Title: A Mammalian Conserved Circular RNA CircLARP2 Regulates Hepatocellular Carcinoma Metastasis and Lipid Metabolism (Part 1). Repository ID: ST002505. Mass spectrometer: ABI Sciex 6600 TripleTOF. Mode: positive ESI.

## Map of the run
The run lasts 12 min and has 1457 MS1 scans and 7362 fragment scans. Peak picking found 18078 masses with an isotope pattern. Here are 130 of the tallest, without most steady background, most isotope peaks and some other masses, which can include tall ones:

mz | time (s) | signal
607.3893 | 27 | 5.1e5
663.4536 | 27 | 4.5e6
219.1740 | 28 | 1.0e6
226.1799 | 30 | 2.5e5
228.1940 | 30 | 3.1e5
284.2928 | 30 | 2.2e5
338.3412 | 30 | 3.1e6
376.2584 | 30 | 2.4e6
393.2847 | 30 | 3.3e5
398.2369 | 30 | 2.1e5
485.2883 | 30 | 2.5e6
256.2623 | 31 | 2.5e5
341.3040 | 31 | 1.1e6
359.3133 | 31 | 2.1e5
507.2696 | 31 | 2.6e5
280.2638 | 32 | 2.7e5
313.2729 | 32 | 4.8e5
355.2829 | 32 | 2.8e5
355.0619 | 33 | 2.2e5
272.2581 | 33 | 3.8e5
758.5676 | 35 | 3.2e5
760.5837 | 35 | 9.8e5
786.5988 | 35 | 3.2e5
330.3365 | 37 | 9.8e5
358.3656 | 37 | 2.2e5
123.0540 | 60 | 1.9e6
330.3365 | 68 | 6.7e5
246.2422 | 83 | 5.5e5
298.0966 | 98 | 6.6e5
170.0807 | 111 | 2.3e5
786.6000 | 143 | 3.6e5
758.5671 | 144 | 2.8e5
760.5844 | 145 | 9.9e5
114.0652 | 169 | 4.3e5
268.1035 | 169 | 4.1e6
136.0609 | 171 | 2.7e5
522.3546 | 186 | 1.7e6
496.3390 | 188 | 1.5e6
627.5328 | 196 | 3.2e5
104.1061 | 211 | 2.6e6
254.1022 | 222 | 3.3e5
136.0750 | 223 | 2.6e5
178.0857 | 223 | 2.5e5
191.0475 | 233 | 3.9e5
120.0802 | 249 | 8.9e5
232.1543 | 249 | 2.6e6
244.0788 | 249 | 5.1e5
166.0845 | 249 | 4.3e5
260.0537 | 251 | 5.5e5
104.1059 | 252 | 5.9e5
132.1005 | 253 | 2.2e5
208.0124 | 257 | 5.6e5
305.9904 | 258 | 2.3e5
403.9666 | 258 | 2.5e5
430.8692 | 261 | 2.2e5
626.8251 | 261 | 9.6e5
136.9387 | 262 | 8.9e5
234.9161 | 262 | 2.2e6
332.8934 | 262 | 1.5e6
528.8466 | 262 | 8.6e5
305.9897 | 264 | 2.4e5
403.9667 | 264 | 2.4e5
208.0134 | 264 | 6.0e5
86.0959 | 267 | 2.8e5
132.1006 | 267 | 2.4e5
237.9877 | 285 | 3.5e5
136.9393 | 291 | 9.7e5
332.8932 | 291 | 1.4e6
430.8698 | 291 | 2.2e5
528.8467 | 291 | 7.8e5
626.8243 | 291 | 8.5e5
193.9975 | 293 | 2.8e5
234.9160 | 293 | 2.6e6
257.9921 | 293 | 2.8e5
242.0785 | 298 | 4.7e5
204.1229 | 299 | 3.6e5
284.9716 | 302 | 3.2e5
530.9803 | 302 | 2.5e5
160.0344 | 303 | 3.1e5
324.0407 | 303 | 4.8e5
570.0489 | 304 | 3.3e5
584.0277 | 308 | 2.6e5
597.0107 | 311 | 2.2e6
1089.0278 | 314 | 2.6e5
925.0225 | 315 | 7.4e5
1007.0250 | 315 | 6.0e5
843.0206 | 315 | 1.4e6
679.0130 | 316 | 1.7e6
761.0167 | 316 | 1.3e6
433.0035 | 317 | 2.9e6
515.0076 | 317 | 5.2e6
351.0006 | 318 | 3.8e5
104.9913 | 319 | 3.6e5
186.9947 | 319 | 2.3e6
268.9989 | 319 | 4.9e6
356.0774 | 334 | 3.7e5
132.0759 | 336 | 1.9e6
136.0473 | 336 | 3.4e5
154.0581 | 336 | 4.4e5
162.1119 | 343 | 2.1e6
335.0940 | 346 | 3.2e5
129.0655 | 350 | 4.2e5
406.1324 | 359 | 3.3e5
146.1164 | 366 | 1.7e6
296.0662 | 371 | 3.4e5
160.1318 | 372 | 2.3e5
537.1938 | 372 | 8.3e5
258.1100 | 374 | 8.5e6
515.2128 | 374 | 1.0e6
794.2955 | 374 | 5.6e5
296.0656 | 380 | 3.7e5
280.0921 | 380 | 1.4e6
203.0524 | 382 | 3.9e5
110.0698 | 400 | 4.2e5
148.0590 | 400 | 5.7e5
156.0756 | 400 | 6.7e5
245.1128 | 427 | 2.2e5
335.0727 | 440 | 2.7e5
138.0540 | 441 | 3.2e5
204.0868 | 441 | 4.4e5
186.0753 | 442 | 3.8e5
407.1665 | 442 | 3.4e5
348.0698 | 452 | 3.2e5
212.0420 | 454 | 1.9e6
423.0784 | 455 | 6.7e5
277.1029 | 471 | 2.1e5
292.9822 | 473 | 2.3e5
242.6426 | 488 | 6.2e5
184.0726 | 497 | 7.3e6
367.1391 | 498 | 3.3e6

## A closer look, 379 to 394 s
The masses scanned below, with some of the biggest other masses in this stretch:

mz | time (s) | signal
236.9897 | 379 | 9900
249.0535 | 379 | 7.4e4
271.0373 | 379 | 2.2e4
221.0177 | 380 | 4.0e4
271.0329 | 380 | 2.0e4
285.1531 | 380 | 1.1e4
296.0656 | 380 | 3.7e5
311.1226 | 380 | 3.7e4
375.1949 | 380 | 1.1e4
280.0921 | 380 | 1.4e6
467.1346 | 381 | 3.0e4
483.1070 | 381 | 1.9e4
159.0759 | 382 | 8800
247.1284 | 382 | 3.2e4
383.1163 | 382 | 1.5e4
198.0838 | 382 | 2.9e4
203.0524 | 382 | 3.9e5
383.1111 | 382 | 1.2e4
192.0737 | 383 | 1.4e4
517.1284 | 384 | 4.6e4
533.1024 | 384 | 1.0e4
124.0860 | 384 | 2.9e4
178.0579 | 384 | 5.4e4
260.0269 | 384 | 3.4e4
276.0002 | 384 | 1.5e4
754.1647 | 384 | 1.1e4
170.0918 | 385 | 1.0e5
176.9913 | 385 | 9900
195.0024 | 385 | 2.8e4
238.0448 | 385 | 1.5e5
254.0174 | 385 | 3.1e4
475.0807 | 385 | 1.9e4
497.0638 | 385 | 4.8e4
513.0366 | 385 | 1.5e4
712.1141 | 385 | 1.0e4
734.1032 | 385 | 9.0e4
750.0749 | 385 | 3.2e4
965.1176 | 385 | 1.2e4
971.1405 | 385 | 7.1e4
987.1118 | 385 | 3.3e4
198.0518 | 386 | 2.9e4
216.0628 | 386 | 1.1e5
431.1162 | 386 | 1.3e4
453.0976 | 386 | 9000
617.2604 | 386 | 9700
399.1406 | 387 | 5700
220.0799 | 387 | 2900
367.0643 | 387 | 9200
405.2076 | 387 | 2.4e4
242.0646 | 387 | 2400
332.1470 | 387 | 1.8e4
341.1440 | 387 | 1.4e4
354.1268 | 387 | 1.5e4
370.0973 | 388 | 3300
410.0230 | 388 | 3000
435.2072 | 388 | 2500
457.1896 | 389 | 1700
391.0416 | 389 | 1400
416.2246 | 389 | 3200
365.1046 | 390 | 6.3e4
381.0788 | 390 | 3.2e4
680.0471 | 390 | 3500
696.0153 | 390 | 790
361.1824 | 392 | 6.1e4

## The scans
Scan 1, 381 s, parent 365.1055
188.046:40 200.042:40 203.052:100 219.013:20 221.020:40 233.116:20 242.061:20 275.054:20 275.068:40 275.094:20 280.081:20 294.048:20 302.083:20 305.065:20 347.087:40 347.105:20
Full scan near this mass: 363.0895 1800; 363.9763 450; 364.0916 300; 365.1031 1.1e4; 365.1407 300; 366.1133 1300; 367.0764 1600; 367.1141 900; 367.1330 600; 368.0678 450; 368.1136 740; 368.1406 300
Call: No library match. Formula candidates: C19H17N4O2S+, score 0.11. Losses from the precursor: C6H10O5 to 203.052.

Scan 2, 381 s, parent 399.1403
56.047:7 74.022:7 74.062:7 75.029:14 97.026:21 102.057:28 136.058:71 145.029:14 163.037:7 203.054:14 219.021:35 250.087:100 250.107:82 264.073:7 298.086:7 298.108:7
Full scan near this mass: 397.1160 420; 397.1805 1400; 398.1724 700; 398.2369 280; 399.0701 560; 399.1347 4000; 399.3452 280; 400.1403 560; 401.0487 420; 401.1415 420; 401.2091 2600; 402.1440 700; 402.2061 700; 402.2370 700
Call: Tentatively S-adenosyl-L-methionine, C[S+](CCC(N)C(=O)O)CC1OC(n2cnc3c(N)ncnc32)C(O)C1O or a related isomer (C15H23N6O5S, [M]+). Estimated probability 0.63.
Peaks: 298.086 C12H16N3O4S+; 264.073 C10H10N5O4+; 74.062 C3H8NO+

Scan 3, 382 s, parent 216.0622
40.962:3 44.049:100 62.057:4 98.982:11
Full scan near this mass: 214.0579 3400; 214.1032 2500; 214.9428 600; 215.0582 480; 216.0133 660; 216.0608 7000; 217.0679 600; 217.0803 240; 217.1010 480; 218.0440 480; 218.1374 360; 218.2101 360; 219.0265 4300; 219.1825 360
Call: [M+H]+ of C5H14NO6P, probably glycerol-3-phosphoethanolamine, NCCOP(=O)(O)OCC(O)CO. Estimated probability 0.77.
Ranked candidates for C5H14NO6P [M+H]+: glycerol-3-phosphoethanolamine, NCCOP(=O)(O)OCC(O)CO: 0.77; none of these: 0.23
Peaks: 44.049 C2H6N+

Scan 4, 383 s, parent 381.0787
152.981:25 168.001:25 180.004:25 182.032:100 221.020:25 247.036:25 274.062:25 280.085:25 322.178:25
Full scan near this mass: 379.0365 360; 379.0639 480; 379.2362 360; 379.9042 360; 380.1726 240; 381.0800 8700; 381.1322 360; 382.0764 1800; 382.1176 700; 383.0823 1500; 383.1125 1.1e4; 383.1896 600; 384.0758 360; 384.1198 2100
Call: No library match. Formula candidates: C13H21N2O7S2+, score 0.10.

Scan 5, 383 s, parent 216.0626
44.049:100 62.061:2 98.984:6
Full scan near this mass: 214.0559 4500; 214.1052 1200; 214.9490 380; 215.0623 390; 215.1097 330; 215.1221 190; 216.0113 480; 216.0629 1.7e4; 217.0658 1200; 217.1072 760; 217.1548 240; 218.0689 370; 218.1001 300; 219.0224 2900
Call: [M+H]+ of C5H14NO6P, probably glycerol-3-phosphoethanolamine, NCCOP(=O)(O)OCC(O)CO. Estimated probability 0.77.
Ranked candidates for C5H14NO6P [M+H]+: glycerol-3-phosphoethanolamine, NCCOP(=O)(O)OCC(O)CO: 0.77; none of these: 0.23
Peaks: 98.984 H4O4P+; 44.049 C2H6N+

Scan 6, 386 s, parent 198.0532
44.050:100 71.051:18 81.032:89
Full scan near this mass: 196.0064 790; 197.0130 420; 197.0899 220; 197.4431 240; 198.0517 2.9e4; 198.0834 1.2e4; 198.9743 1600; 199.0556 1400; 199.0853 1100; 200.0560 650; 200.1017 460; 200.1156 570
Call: The ion is C5H13NO5P+. This ion alone may not settle the call. Much of the strong signal is not assigned to this ion.

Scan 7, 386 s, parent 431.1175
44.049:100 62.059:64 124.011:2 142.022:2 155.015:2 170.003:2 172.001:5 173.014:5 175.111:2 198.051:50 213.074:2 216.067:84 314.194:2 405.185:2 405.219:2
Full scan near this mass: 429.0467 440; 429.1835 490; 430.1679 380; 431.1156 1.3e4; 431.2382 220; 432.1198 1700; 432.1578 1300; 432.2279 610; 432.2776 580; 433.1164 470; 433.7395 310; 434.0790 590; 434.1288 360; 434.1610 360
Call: Elutes with scan 3, and the two masses fit one molecule, C5H14NO6P, as [M+H]+ there and [2M+H]+ here. The ion is then C10H29N2O12P2+.
Peaks: 198.051 C5H13NO5P+; 172.001 C2H7NO6P+; 62.059 C2H8NO+; 44.049 C2H6N+

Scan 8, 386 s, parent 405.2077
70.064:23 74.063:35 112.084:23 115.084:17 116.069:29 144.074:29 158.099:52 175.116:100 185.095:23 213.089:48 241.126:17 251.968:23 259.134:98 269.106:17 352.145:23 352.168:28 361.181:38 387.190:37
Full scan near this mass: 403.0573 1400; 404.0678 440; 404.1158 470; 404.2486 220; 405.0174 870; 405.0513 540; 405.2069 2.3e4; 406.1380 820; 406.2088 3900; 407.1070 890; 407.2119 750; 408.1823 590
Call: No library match. Formula: undetermined. Fragments with one fitting formula: 70.064 C4H8N+.

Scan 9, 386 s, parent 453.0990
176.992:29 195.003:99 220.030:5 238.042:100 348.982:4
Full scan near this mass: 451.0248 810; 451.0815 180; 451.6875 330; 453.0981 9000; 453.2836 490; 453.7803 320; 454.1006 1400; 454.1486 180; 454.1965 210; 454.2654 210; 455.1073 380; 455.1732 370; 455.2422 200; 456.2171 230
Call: Elutes with scan 3, and the two masses fit one molecule, C5H14NO6P, as [M+H]+ there and [2M+Na]+ here. That would make the ion C10H28N2NaO12P2+.

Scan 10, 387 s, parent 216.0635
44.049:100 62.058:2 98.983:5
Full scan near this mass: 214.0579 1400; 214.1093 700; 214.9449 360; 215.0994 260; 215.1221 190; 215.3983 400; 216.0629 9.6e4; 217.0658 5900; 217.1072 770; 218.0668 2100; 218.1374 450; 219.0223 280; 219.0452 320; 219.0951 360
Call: [M+H]+ of C5H14NO6P, probably glycerol-3-phosphoethanolamine, NCCOP(=O)(O)OCC(O)CO. Estimated probability 0.77.
Ranked candidates for C5H14NO6P [M+H]+: glycerol-3-phosphoethanolamine, NCCOP(=O)(O)OCC(O)CO: 0.77; none of these: 0.23
Peaks: 98.983 H4O4P+; 44.049 C2H6N+

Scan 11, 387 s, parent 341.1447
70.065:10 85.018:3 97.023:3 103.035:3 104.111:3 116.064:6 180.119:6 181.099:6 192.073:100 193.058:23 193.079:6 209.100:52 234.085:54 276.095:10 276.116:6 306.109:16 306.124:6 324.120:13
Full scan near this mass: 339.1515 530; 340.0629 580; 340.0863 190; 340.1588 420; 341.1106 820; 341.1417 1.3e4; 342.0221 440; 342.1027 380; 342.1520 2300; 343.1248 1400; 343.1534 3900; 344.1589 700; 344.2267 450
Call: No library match. Formula: undetermined. Losses from the precursor: NH3 to 324.120, H2O + NH3 to 306.109. Fragments with one fitting formula: 70.065 C4H8N+.

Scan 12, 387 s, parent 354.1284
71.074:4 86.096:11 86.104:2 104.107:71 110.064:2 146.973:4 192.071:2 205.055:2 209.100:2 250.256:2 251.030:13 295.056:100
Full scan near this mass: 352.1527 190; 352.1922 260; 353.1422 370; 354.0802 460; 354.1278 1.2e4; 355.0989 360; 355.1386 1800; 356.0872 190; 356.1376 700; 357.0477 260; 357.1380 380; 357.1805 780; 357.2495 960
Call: Ion C11H26NNaO8P+, likely [M+Na]+ of C11H26NO8P; structure open. This ion alone may not settle the call. Estimated probability 0.78.
Peaks: 295.056 C8H17NaO8P+; 251.030 C6H13NaO7P+; 104.107 C5H14NO+; 86.096 C5H12N+

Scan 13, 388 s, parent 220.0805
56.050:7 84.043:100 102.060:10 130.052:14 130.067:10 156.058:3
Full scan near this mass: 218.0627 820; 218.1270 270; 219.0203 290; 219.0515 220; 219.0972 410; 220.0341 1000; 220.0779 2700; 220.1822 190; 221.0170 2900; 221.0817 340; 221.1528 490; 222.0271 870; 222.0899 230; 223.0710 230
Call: Ion formula probably C8H14NO6+. Estimated probability 0.75. Class: Carboxylic acids and derivatives.
Peaks: 84.043 C4H6NO+; 56.050 C3H6N+

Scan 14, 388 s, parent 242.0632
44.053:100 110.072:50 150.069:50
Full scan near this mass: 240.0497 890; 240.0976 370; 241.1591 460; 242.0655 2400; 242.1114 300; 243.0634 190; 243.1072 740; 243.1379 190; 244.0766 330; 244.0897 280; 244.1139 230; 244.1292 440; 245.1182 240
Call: Ion formula probably C8H13NNaO6+. This ion alone may not settle the call. Much of the strong signal is not assigned to this ion.

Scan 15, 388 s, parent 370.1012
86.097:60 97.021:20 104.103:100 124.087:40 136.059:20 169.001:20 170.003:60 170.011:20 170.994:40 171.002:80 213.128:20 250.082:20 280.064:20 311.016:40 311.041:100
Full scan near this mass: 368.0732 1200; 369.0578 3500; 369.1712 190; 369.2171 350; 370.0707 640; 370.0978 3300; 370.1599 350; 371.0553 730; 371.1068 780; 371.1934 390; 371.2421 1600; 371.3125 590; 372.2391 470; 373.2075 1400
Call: Ion formula probably C11H26KNO8P+. This ion alone may not settle the call.

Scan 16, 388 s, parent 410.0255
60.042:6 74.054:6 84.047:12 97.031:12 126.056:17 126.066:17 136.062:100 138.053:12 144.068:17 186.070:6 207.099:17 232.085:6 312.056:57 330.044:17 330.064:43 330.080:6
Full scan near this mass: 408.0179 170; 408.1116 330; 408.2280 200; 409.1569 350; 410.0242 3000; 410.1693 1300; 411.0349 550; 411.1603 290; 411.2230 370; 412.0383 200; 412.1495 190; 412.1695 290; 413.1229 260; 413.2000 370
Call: The ion is C10H14N5O9P2+. Estimated probability 0.92. Class: Purine nucleotides.
Peaks: 126.066 C5H8N3O+; 126.056 C6H8NO2+

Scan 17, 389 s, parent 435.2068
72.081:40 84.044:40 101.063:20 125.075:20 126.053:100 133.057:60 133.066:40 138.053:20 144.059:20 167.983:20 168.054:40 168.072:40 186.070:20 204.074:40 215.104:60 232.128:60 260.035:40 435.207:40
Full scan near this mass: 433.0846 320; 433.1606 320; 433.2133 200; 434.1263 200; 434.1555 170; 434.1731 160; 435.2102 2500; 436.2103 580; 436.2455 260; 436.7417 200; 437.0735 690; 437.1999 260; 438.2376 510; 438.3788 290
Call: Ion formula probably C17H31N4O9+. Estimated probability 0.68.
Ranked candidates for C17H30N4O9 [M+H]+: CC(=O)NC1C(NC(=O)CC(NC(=O)C(N)C(C)C)C(=O)O)OC(CO)C(O)C1O (in silico): 0.11; CC(=O)NCNC(=O)C(NC(C)=O)C(C)OC1OC(CO)C(O)C(O)C1NC(C)=O: 0.09; none of these: 0.80
Peaks: 435.207 C17H31N4O9+ precursor; 232.128 C9H18N3O4+; 215.104 C9H15N2O4+; 168.054 C10H6N3+; 84.044 C4H6NO+; 72.081 C4H10N+

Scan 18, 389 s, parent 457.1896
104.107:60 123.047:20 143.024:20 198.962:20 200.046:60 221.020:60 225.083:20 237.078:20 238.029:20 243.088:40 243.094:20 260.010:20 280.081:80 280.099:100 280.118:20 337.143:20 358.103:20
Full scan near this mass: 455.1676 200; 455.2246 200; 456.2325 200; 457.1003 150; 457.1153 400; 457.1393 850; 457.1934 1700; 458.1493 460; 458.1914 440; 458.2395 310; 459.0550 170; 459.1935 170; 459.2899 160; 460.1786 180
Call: Ion formula probably C17H30N4NaO9+. This ion alone may not settle the call. Estimated probability 0.73. The spectrum may be mixed.
Peaks: 280.118 C14H18NO5+; 280.099 C8H19NNaO8+; 280.081 C11H15NNaO6+; 260.010 C5H7N3NaO8+; 104.107 C5H14NO+

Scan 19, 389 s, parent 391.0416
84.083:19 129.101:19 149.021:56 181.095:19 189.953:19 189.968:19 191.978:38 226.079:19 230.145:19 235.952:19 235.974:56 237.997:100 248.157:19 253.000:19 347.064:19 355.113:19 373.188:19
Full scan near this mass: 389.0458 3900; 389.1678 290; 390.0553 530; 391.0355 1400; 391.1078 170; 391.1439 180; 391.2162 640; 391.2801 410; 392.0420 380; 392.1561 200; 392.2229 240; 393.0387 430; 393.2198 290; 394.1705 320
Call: Likely inorganic or metal-containing ion. This scan alone may not settle the call. Estimated probability 0.75.

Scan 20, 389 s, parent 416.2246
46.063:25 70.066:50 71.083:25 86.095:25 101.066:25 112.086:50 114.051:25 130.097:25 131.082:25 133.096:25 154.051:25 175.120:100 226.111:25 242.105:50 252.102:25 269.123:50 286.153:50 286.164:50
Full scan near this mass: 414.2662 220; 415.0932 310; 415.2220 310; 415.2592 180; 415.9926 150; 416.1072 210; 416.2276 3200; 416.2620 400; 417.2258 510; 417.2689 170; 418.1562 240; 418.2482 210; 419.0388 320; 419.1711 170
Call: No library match. Formula: undetermined. Fragments with one fitting formula: 133.096 C5H13N2O2+, 86.095 C5H12N+, 70.066 C4H8N+.

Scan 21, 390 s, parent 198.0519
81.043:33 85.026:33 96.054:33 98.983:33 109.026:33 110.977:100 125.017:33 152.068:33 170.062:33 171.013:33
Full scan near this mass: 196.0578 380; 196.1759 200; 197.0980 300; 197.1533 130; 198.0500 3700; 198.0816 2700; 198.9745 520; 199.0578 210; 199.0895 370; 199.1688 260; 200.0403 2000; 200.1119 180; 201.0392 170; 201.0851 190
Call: The ion is C5H13NO5P+. This ion alone may not settle the call. Much of the strong signal is not assigned to this ion.

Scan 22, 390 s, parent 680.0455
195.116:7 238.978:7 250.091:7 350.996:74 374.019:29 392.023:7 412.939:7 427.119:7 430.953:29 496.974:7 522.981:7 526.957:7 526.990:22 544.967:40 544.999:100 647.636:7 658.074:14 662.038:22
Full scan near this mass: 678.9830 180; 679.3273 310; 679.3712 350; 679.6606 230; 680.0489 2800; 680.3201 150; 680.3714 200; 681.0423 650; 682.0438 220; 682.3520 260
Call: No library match. Formula: undetermined. Losses from the precursor: H2O to 662.038.

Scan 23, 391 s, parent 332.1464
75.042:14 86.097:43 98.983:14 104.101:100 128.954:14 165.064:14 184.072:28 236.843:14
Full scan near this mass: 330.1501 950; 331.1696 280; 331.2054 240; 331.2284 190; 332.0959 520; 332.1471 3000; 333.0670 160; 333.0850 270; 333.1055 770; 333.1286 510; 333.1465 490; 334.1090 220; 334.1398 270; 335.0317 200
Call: Comes out with scan 12, and together they fit one molecule, C11H26NO8P, as [M+Na]+ there and [M+H]+ here. The ion is then C11H27NO8P+.

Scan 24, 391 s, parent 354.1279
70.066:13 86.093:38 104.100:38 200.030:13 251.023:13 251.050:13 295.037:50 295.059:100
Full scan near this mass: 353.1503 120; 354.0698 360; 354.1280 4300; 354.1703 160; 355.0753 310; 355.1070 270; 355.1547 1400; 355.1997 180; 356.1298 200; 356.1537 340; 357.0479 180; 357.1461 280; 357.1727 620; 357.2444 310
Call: Ion formula probably C11H26NNaO8P+. This ion alone may not settle the call. Much of the strong signal is not assigned to this ion.

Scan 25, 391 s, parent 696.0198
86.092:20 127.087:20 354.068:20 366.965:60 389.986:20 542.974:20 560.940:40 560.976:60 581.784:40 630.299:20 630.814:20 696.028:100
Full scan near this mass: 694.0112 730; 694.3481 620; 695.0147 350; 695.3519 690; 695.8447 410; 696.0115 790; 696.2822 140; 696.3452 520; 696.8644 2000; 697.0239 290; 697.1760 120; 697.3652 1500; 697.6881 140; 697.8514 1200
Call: Likely inorganic or metal-containing ion. Estimated probability 0.65.

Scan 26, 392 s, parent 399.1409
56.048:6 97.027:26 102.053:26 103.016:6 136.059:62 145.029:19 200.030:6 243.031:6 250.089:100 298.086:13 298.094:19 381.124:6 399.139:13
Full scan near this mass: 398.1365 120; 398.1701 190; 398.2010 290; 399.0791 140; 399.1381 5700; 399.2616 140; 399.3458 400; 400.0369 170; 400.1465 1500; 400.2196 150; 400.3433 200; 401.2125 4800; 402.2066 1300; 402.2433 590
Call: Putatively S-adenosyl-L-methionine (C15H23N6O5S, [M]+): C[S+](CCC(N)C(=O)O)CC1OC(n2cnc3c(N)ncnc32)C(O)C1O. Class: 5-deoxyribonucleosides.
Peaks: 136.059 C4H10NO4+

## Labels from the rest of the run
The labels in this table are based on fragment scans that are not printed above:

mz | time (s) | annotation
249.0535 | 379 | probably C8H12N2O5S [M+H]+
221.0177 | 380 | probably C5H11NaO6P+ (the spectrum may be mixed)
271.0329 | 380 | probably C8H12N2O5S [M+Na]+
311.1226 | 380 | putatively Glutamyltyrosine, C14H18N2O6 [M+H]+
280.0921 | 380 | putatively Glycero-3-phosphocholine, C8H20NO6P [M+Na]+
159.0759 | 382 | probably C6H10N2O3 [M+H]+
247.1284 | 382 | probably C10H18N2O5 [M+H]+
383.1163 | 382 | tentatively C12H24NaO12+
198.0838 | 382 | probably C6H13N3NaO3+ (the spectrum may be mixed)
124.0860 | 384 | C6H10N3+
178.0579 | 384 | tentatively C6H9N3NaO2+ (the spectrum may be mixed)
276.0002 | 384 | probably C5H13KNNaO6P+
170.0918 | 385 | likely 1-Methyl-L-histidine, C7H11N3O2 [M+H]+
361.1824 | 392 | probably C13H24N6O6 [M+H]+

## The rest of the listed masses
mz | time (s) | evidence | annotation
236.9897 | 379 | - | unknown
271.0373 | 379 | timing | probably [M+Na]+ of the molecule that gives 249.0535 (C8H12N2O5S)
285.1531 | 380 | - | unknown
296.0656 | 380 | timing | probably [M+K]+ of the molecule that gives 280.0921 (putatively Glycero-3-phosphocholine)
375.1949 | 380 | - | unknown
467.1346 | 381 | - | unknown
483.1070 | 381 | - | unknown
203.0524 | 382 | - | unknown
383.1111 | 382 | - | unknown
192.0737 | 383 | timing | probably [M+Na]+ of the molecule that gives 170.0918 (likely 1-Methyl-L-histidine)
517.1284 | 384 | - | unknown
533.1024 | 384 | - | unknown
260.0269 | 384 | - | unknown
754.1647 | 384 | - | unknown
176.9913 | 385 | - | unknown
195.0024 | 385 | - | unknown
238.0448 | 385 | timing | probably [M+Na]+ of the molecule that gives 216.0628 (likely glycerol-3-phosphoethanolamine)
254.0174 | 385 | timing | probably [M+K]+ of the molecule that gives 216.0628 (likely glycerol-3-phosphoethanolamine)
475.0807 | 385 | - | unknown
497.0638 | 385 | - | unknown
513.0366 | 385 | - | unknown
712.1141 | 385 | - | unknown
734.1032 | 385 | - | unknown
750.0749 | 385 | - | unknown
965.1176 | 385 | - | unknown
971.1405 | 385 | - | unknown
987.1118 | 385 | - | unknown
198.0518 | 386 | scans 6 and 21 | probably C5H13NO5P+ (the spectrum may be mixed)
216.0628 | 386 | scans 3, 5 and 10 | likely glycerol-3-phosphoethanolamine, C5H14NO6P [M+H]+
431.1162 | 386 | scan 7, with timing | probably [2M+H]+ of the molecule that gives 216.0628 (likely glycerol-3-phosphoethanolamine)
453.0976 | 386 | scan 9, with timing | probably [2M+Na]+ of the molecule that gives 216.0628 (likely glycerol-3-phosphoethanolamine)
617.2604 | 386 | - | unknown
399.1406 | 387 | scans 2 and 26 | putatively S-adenosyl-L-methionine, C15H23N6O5S [M]+
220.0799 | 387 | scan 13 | tentatively C8H14NO6+
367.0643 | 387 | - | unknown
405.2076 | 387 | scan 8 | unknown
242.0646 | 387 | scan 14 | tentatively C8H13NNaO6+ (the spectrum may be mixed)
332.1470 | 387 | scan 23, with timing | probably [M+H]+ of the molecule that gives 354.1268 (C11H26NO8P)
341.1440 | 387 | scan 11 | unknown
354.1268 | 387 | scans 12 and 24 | probably C11H26NO8P [M+Na]+
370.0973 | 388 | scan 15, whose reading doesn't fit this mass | unknown
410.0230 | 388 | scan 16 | C10H14N5O9P2+
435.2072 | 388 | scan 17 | tentatively C17H31N4O9+
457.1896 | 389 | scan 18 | tentatively C17H30N4NaO9+ (the spectrum may be mixed)
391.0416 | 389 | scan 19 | probably an inorganic or metal-containing ion
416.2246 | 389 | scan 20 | unknown
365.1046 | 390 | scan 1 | unknown
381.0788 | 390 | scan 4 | unknown
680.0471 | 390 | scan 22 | unknown
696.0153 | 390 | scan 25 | probably an inorganic or metal-containing ion

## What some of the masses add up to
- At 379 s, 2 masses probably come from one molecule, C8H12N2O5S: 249.0535 [M+H]+ and 271.0373 [M+Na]+.
- At 380 s, 2 masses probably come from one molecule, putatively Glycero-3-phosphocholine (C8H20NO6P): 280.0921 [M+Na]+ and 296.0656 [M+K]+.
- At 385 s, 2 masses probably come from one molecule, likely 1-Methyl-L-histidine (C7H11N3O2): 170.0918 [M+H]+ and 192.0737 [M+Na]+.
- At 386 s, 5 masses probably come from one molecule, likely glycerol-3-phosphoethanolamine (C5H14NO6P): 216.0628 [M+H]+, 238.0448 [M+Na]+, 254.0174 [M+K]+, 431.1162 [2M+H]+ and 453.0976 [2M+Na]+.
- At 387 s, 2 masses probably come from one molecule, C11H26NO8P: 354.1268 [M+Na]+ and 332.1470 [M+H]+.